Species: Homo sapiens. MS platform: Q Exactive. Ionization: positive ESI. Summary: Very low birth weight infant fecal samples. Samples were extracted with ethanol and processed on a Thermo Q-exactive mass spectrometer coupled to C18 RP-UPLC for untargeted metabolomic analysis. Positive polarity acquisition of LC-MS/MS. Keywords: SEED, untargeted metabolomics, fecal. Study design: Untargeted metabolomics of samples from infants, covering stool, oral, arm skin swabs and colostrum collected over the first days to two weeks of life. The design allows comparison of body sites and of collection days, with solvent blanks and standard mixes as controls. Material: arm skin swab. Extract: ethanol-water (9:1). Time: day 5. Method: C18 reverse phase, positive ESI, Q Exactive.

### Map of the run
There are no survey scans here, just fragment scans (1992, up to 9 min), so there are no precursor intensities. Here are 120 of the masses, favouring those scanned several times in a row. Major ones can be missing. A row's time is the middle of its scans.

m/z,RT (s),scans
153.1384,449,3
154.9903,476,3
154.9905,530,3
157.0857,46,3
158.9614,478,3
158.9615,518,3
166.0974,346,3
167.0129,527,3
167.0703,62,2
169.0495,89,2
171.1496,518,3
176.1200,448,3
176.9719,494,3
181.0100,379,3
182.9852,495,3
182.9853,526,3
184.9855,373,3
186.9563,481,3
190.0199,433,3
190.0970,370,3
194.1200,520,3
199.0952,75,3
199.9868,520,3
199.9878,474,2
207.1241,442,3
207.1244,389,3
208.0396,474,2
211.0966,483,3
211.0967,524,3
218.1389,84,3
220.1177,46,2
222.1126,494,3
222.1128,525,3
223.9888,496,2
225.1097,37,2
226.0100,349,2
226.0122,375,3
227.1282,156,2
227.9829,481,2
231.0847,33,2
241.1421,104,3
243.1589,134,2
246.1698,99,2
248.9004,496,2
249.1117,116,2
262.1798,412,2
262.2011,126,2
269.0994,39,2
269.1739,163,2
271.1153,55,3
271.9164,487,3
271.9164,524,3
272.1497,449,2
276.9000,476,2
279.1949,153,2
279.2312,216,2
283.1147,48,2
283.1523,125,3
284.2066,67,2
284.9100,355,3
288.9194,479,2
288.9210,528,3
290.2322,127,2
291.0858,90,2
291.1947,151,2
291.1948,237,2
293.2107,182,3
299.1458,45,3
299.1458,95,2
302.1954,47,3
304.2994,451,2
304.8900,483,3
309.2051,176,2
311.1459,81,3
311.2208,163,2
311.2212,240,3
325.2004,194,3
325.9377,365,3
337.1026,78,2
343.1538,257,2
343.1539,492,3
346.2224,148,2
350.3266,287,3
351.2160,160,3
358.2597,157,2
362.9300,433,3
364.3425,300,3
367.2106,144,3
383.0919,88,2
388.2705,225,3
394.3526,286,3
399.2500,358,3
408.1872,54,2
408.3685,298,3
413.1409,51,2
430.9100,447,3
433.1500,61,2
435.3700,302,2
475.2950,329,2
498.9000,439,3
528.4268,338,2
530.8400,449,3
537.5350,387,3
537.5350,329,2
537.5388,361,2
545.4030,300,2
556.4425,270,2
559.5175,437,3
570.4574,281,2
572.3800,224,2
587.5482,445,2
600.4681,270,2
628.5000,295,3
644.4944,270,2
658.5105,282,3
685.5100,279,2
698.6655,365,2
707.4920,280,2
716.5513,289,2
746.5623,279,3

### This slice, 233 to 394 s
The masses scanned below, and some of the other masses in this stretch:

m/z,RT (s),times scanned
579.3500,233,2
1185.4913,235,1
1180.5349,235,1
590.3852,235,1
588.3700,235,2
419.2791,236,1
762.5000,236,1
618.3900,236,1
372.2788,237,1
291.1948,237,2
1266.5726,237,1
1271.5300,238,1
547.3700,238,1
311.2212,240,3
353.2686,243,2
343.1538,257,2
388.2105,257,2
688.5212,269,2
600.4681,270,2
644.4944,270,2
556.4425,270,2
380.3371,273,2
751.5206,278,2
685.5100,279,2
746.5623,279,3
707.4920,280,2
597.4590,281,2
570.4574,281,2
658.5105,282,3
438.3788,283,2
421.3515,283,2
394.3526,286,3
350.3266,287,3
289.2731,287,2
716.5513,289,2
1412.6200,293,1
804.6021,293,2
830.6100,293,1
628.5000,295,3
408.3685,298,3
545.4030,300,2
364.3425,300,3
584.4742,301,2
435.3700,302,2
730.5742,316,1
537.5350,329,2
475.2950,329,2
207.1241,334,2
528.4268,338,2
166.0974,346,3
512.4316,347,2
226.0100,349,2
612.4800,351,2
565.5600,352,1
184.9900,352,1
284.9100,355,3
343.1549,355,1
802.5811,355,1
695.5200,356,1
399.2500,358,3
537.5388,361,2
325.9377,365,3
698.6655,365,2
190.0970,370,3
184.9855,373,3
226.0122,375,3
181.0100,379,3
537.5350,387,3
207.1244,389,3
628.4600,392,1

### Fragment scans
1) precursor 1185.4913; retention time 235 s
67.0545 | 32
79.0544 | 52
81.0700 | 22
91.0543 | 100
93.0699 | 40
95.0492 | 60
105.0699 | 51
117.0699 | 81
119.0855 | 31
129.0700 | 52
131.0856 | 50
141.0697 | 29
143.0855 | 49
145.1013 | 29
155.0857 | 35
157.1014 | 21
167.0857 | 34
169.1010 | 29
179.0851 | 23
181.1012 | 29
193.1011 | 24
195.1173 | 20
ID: Small ions: 129.0700 C10H9+, 117.0699 C9H9+, 95.0492 C6H7O+, 91.0543 C7H7+, 79.0544 C6H7+. Commonly read as 91.0543 (benzyl or tropylium), though other structures fit. Formula: undetermined. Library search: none.

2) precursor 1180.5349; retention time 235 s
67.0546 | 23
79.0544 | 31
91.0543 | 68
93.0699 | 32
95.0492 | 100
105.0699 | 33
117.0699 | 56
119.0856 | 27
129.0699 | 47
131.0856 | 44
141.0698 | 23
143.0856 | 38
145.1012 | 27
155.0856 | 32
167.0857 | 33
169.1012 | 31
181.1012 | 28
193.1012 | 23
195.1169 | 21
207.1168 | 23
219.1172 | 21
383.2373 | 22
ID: Small ions: 131.0856 C10H11+, 129.0699 C10H9+, 117.0699 C9H9+, 95.0492 C6H7O+, 91.0543 C7H7+. Commonly read as 91.0543 (benzyl or tropylium), though other structures fit. Formula: undetermined. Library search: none.

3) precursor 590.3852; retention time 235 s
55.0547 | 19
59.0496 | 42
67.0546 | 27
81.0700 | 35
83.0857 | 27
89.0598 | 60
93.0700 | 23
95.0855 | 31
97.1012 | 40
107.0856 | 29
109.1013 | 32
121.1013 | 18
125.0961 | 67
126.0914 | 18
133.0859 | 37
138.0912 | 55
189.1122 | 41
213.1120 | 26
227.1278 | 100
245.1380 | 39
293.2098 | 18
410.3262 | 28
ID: Small ions: 138.0912 C8H12NO+, 125.0961 C8H13O+, 97.1012 C7H13+, 89.0598 C4H9O2+, 59.0496 C3H7O+. Commonly read as 89.0598 (polyethylene glycol unit), though other structures fit. Formula: undetermined. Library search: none.

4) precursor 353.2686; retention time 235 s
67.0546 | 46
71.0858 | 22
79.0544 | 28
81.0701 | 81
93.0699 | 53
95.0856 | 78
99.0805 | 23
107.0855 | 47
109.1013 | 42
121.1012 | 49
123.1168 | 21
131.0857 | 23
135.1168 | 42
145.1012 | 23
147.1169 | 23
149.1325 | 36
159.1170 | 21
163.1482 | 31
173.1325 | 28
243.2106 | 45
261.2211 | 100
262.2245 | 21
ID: Fragments: 261.2211 C18H29O+, 81.0701 C6H9+. A weak lead: MG 18:3, C21H36O4, [M+H]+.

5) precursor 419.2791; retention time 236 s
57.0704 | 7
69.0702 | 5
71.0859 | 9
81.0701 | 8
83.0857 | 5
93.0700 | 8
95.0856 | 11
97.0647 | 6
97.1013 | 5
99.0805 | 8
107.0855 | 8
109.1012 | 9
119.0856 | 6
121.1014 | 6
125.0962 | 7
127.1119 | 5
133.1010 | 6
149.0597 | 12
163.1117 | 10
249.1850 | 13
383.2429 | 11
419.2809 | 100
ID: Best ion formula, uncertain: C25H39O5+. This scan alone may not settle the call.

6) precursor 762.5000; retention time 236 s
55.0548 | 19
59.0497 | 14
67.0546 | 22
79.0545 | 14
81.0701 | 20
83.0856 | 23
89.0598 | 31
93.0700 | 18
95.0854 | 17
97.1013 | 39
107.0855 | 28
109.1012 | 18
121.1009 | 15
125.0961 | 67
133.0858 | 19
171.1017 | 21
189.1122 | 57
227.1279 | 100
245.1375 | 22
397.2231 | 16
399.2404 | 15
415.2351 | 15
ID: Assigned product ions: 227.1279 C12H19O4+, 189.1122 C9H17O4+, 125.0961 C8H13O+. Best ion formula, uncertain: C39H72NO13+.

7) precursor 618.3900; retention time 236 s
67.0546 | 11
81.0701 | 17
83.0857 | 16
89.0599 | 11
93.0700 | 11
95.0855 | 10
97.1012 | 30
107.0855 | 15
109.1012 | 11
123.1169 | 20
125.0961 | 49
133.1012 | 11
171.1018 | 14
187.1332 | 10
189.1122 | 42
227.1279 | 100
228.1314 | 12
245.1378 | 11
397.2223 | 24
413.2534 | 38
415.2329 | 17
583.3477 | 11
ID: Small ions: 125.0961 C8H13O+, 123.1169 C9H15+, 97.1012 C7H13+, 83.0857 C6H11+, 81.0701 C6H9+. Formula: undetermined. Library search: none.

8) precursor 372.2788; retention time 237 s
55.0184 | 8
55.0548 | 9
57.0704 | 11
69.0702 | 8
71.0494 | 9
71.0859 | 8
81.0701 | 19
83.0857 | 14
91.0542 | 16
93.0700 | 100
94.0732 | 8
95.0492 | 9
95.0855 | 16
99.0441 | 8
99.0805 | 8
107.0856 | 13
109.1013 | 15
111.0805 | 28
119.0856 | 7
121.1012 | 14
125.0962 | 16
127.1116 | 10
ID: Small ions: 125.0962 C8H13O+, 111.0805 C7H11O+, 93.0700 C7H9+, 91.0542 C7H7+, 81.0701 C6H9+. Commonly read as 91.0542 (benzyl or tropylium), though other structures fit. Formula: undetermined. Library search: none.

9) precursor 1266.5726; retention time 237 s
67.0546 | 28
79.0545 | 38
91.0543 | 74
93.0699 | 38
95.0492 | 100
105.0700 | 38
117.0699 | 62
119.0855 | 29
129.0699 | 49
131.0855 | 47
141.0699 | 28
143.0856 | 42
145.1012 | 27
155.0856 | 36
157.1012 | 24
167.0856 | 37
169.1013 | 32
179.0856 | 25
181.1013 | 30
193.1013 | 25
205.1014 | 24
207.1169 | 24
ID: Small ions: 131.0855 C10H11+, 129.0699 C10H9+, 117.0699 C9H9+, 95.0492 C6H7O+, 91.0543 C7H7+. Commonly read as 91.0543 (benzyl or tropylium), though other structures fit. Formula: undetermined. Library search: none.

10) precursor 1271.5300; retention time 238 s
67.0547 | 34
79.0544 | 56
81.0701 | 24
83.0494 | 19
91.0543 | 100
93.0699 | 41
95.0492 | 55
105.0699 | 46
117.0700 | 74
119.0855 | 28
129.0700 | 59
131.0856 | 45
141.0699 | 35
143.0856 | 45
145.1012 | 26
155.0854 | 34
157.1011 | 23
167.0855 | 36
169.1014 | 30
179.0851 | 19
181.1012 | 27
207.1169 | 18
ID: Small ions: 129.0700 C10H9+, 117.0700 C9H9+, 95.0492 C6H7O+, 91.0543 C7H7+, 79.0544 C6H7+. Commonly read as 91.0543 (benzyl or tropylium), though other structures fit. Formula: undetermined. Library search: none.

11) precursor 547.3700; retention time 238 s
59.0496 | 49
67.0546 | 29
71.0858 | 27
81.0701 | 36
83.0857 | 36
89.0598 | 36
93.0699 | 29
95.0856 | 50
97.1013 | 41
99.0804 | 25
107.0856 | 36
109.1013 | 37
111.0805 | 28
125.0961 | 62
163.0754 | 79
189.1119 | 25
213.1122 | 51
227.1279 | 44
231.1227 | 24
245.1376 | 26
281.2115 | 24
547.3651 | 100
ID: Small ions: 125.0961 C8H13O+, 109.1013 C8H13+, 97.1013 C7H13+, 95.0856 C7H11+, 59.0496 C3H7O+. Formula: undetermined. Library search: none.

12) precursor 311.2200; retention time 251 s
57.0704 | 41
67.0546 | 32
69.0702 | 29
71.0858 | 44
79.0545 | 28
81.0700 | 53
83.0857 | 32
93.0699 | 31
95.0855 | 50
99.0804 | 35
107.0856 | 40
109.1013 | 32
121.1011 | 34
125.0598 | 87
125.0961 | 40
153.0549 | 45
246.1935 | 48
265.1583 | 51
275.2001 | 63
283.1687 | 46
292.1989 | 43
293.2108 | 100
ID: Mass differences fit 2 H2O to 275.2001. Composition C18H31O4+; not identified further. This scan alone may not settle the call.

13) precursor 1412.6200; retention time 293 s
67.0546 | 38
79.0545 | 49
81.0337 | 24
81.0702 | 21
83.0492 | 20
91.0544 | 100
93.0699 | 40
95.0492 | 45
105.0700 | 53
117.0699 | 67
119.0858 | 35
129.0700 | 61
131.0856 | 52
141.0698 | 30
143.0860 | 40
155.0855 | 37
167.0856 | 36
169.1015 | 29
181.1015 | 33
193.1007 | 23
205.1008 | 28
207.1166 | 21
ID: Small ions: 131.0856 C10H11+, 129.0700 C10H9+, 117.0699 C9H9+, 105.0700 C8H9+, 91.0544 C7H7+. Commonly read as 91.0544 (benzyl or tropylium), though other structures fit. Formula: undetermined. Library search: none.

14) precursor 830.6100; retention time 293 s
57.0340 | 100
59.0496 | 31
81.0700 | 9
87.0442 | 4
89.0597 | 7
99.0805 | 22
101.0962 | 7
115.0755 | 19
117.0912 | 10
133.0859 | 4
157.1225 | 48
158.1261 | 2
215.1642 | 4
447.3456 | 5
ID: Small ions: 157.1225 C9H17O2+, 115.0755 C6H11O2+, 99.0805 C6H11O+, 59.0496 C3H7O+, 57.0340 C3H5O+. Formula: undetermined. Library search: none.

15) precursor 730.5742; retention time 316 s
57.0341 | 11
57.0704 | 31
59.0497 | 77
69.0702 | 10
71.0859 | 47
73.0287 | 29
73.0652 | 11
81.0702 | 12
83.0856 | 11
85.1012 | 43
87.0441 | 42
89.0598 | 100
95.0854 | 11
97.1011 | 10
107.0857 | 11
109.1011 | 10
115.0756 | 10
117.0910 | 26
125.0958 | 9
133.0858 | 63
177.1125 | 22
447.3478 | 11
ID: Small ions: 89.0598 C4H9O2+, 87.0441 C4H7O2+, 85.1012 C6H13+, 71.0859 C5H11+, 59.0497 C3H7O+. Commonly read as 89.0598 (polyethylene glycol unit), though other structures fit. Formula: undetermined. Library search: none.

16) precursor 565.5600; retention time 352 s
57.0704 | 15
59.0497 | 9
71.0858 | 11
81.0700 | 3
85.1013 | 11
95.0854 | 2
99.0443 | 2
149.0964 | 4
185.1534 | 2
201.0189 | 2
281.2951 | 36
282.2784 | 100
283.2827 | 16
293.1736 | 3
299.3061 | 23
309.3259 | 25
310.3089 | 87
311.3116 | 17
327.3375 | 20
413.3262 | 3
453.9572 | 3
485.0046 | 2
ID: Small ions: 85.1013 C6H13+, 71.0858 C5H11+, 59.0497 C3H7O+, 57.0704 C4H9+. Formula: undetermined. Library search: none.

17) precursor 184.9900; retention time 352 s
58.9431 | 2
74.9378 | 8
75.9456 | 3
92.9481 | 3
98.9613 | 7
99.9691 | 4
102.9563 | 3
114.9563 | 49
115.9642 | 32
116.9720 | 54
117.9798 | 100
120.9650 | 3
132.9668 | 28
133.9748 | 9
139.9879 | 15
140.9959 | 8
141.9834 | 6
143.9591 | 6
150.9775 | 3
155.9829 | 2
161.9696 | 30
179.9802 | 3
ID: Reads as inorganic or metal-containing ion.

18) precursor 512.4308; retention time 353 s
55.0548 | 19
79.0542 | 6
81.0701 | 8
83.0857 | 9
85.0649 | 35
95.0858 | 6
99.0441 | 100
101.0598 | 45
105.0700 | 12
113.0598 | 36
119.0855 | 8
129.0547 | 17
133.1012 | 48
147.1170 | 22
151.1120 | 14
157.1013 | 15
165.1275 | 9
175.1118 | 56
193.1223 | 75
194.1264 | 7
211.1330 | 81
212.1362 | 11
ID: Assigned ions: 211.1330 C12H19O3+, 193.1223 C12H17O2+, 175.1118 C12H15O+, 99.0441 C5H7O2+. Likely formula C30H54O5 ([M+NH4]+, ion C30H58NO5+).

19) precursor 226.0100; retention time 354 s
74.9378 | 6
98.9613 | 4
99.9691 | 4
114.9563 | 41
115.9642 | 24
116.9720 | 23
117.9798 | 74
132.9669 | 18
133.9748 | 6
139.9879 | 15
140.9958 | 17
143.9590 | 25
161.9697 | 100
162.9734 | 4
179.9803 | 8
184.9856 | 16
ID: Reads as inorganic or metal-containing ion.

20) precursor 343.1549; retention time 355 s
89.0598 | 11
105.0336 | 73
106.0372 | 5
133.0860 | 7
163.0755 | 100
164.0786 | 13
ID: Assigned ions: 163.0755 C10H11O2+, 105.0336 C7H5O+. [M+H]+ of C20H22O5; best candidate, uncertain: Di(propylene glycol) dibenzoate, CC(COCC(C)OC(=O)c1ccccc1)OC(=O)c1ccccc1. Likely class: Benzene and substituted derivatives.
Candidates for C20H22O5 [M+H]+, with the chance of each: Di(propylene glycol) dibenzoate, CC(COCC(C)OC(=O)c1ccccc1)OC(=O)c1ccccc1, p=0.60; 2-(2-benzoyloxypropoxy)propyl benzoate, CC(COC(=O)c1ccccc1)OCC(C)OC(=O)c1ccccc1, p=0.11; 3-(3-benzoyloxypropoxy)propyl benzoate, O=C(OCCCOCCCOC(=O)c1ccccc1)c1ccccc1, p=0.10; 2-(1-benzoyloxypropan-2-yloxy)propyl benzoate, CC(COC(=O)c1ccccc1)OC(C)COC(=O)c1ccccc1, p=0.09; not listed, p=0.10

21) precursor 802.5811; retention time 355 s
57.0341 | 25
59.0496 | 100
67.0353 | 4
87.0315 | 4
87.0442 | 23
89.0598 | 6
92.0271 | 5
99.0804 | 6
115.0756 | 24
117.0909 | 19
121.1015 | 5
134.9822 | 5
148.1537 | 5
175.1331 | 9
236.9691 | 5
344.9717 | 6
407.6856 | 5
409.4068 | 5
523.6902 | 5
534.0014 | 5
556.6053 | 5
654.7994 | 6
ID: Small ions: 115.0756 C6H11O2+, 89.0598 C4H9O2+, 87.0442 C4H7O2+, 59.0496 C3H7O+, 57.0341 C3H5O+. Formula: undetermined. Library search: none.

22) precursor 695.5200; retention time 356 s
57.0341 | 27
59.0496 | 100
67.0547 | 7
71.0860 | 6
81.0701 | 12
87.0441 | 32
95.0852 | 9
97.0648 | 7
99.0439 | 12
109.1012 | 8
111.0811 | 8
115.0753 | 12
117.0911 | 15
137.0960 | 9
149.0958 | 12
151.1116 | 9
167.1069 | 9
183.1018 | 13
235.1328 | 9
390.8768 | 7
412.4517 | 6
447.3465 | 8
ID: Small ions: 117.0911 C6H13O2+, 115.0753 C6H11O2+, 87.0441 C4H7O2+, 59.0496 C3H7O+, 57.0341 C3H5O+. Candidate ion formulas, none certain: C39H71N2O8+ 0.28. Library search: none.

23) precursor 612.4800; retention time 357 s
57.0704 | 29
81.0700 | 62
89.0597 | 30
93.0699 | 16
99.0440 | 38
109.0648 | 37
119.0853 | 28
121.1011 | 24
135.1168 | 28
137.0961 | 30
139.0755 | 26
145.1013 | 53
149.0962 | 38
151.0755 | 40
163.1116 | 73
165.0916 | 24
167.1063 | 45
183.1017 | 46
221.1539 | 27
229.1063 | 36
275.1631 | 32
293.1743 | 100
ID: Best ion formula, uncertain: C35H66NO7+. This scan alone may not settle the call.

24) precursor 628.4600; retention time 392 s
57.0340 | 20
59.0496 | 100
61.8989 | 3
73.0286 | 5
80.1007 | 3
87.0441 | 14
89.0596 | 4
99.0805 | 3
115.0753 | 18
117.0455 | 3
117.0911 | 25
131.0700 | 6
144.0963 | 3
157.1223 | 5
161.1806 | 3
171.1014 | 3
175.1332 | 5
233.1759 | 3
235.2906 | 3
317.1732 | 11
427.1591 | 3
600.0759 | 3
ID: Small ions: 117.0911 C6H13O2+, 115.0753 C6H11O2+, 87.0441 C4H7O2+, 59.0496 C3H7O+, 57.0340 C3H5O+. Formula: undetermined. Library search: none.

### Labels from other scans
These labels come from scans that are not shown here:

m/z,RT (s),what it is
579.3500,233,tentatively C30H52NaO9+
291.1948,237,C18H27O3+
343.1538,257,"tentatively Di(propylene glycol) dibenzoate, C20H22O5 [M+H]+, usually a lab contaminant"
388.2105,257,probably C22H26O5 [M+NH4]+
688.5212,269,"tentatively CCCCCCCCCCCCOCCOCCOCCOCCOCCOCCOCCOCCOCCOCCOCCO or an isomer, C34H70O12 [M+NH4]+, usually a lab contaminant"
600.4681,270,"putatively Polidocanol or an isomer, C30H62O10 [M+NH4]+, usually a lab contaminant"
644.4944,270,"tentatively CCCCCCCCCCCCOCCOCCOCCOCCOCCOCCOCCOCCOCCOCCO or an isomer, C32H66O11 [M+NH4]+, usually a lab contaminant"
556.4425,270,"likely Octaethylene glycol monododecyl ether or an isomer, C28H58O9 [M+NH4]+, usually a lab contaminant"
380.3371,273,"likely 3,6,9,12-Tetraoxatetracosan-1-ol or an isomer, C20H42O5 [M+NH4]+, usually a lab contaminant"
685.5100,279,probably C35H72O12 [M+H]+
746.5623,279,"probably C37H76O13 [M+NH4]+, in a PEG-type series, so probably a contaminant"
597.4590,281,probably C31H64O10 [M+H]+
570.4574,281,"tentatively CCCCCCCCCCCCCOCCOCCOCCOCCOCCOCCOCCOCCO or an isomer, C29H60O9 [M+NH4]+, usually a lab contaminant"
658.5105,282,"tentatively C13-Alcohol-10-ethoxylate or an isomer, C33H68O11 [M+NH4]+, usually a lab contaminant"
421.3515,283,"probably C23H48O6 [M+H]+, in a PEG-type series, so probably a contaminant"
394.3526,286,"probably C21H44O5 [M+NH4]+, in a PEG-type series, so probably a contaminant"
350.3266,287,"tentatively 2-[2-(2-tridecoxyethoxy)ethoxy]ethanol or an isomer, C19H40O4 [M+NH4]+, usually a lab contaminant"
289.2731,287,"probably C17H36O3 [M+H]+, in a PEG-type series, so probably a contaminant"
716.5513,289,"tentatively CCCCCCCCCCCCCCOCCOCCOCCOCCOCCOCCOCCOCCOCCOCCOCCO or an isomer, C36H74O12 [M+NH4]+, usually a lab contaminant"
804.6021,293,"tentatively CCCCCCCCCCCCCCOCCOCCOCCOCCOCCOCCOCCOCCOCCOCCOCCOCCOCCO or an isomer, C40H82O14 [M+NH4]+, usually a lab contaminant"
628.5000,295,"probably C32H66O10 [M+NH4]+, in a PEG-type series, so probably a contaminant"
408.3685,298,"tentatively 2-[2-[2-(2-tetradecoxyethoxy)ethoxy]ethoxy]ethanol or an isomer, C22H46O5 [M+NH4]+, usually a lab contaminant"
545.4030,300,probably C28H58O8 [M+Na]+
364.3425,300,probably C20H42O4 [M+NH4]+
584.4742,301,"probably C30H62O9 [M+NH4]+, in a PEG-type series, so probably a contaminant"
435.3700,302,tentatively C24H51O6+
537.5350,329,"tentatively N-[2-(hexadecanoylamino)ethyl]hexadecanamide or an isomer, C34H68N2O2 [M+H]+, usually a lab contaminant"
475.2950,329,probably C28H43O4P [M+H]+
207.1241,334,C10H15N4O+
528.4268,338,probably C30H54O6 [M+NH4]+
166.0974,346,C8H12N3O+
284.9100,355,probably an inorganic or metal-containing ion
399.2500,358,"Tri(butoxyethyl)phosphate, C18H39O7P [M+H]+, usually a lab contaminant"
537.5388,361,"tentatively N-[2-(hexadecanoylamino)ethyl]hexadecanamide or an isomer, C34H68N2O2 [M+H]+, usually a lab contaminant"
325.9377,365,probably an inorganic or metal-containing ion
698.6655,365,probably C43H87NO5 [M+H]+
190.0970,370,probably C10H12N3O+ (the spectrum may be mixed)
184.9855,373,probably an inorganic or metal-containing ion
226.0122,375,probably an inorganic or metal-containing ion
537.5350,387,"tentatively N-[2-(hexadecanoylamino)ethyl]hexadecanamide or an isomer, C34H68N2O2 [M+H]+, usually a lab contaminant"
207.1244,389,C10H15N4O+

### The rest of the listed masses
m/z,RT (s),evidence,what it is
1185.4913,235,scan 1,unknown
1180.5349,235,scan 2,unknown
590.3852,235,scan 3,unknown
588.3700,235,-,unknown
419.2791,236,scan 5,tentatively C25H39O5+
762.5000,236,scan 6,tentatively C39H72NO13+
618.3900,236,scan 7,unknown
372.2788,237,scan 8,unknown
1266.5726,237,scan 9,unknown
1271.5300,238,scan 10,unknown
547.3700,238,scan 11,unknown
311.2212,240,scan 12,probably C18H31O4+
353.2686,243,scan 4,"tentatively MG 18:3, C21H36O4 [M+H]+"
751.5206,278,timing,"probably [M+Na]+ of the molecule that gives 746.5623 (C37H76O13), in a PEG-type series, so probably a contaminant"
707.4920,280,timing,probably [M+Na]+ of the molecule that gives 685.5100 (C35H72O12)
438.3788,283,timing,"probably [M+NH4]+ of the molecule that gives 421.3515 (C23H48O6), in a PEG-type series, so probably a contaminant"
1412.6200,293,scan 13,unknown
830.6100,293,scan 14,unknown
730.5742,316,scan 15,unknown
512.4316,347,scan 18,probably C30H54O5 [M+NH4]+
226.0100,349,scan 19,probably an inorganic or metal-containing ion
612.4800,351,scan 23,tentatively C35H66NO7+
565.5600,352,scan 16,unknown
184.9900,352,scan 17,probably an inorganic or metal-containing ion
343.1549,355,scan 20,"tentatively Di(propylene glycol) dibenzoate, C20H22O5 [M+H]+, usually a lab contaminant"
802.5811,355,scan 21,unknown
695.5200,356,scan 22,unknown
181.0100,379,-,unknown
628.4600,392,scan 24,unknown

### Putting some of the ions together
- At 279 s, 2 masses probably come from one molecule, C35H72O12: 685.5100 [M+H]+ and 707.4920 [M+Na]+.
- At 279 s, 2 masses probably come from one molecule, C37H76O13, in a PEG-type series, so probably a contaminant: 746.5623 [M+NH4]+ and 751.5206 [M+Na]+.
- At 283 s, 2 masses probably come from one molecule, C23H48O6, in a PEG-type series, so probably a contaminant: 421.3515 [M+H]+ and 438.3788 [M+NH4]+.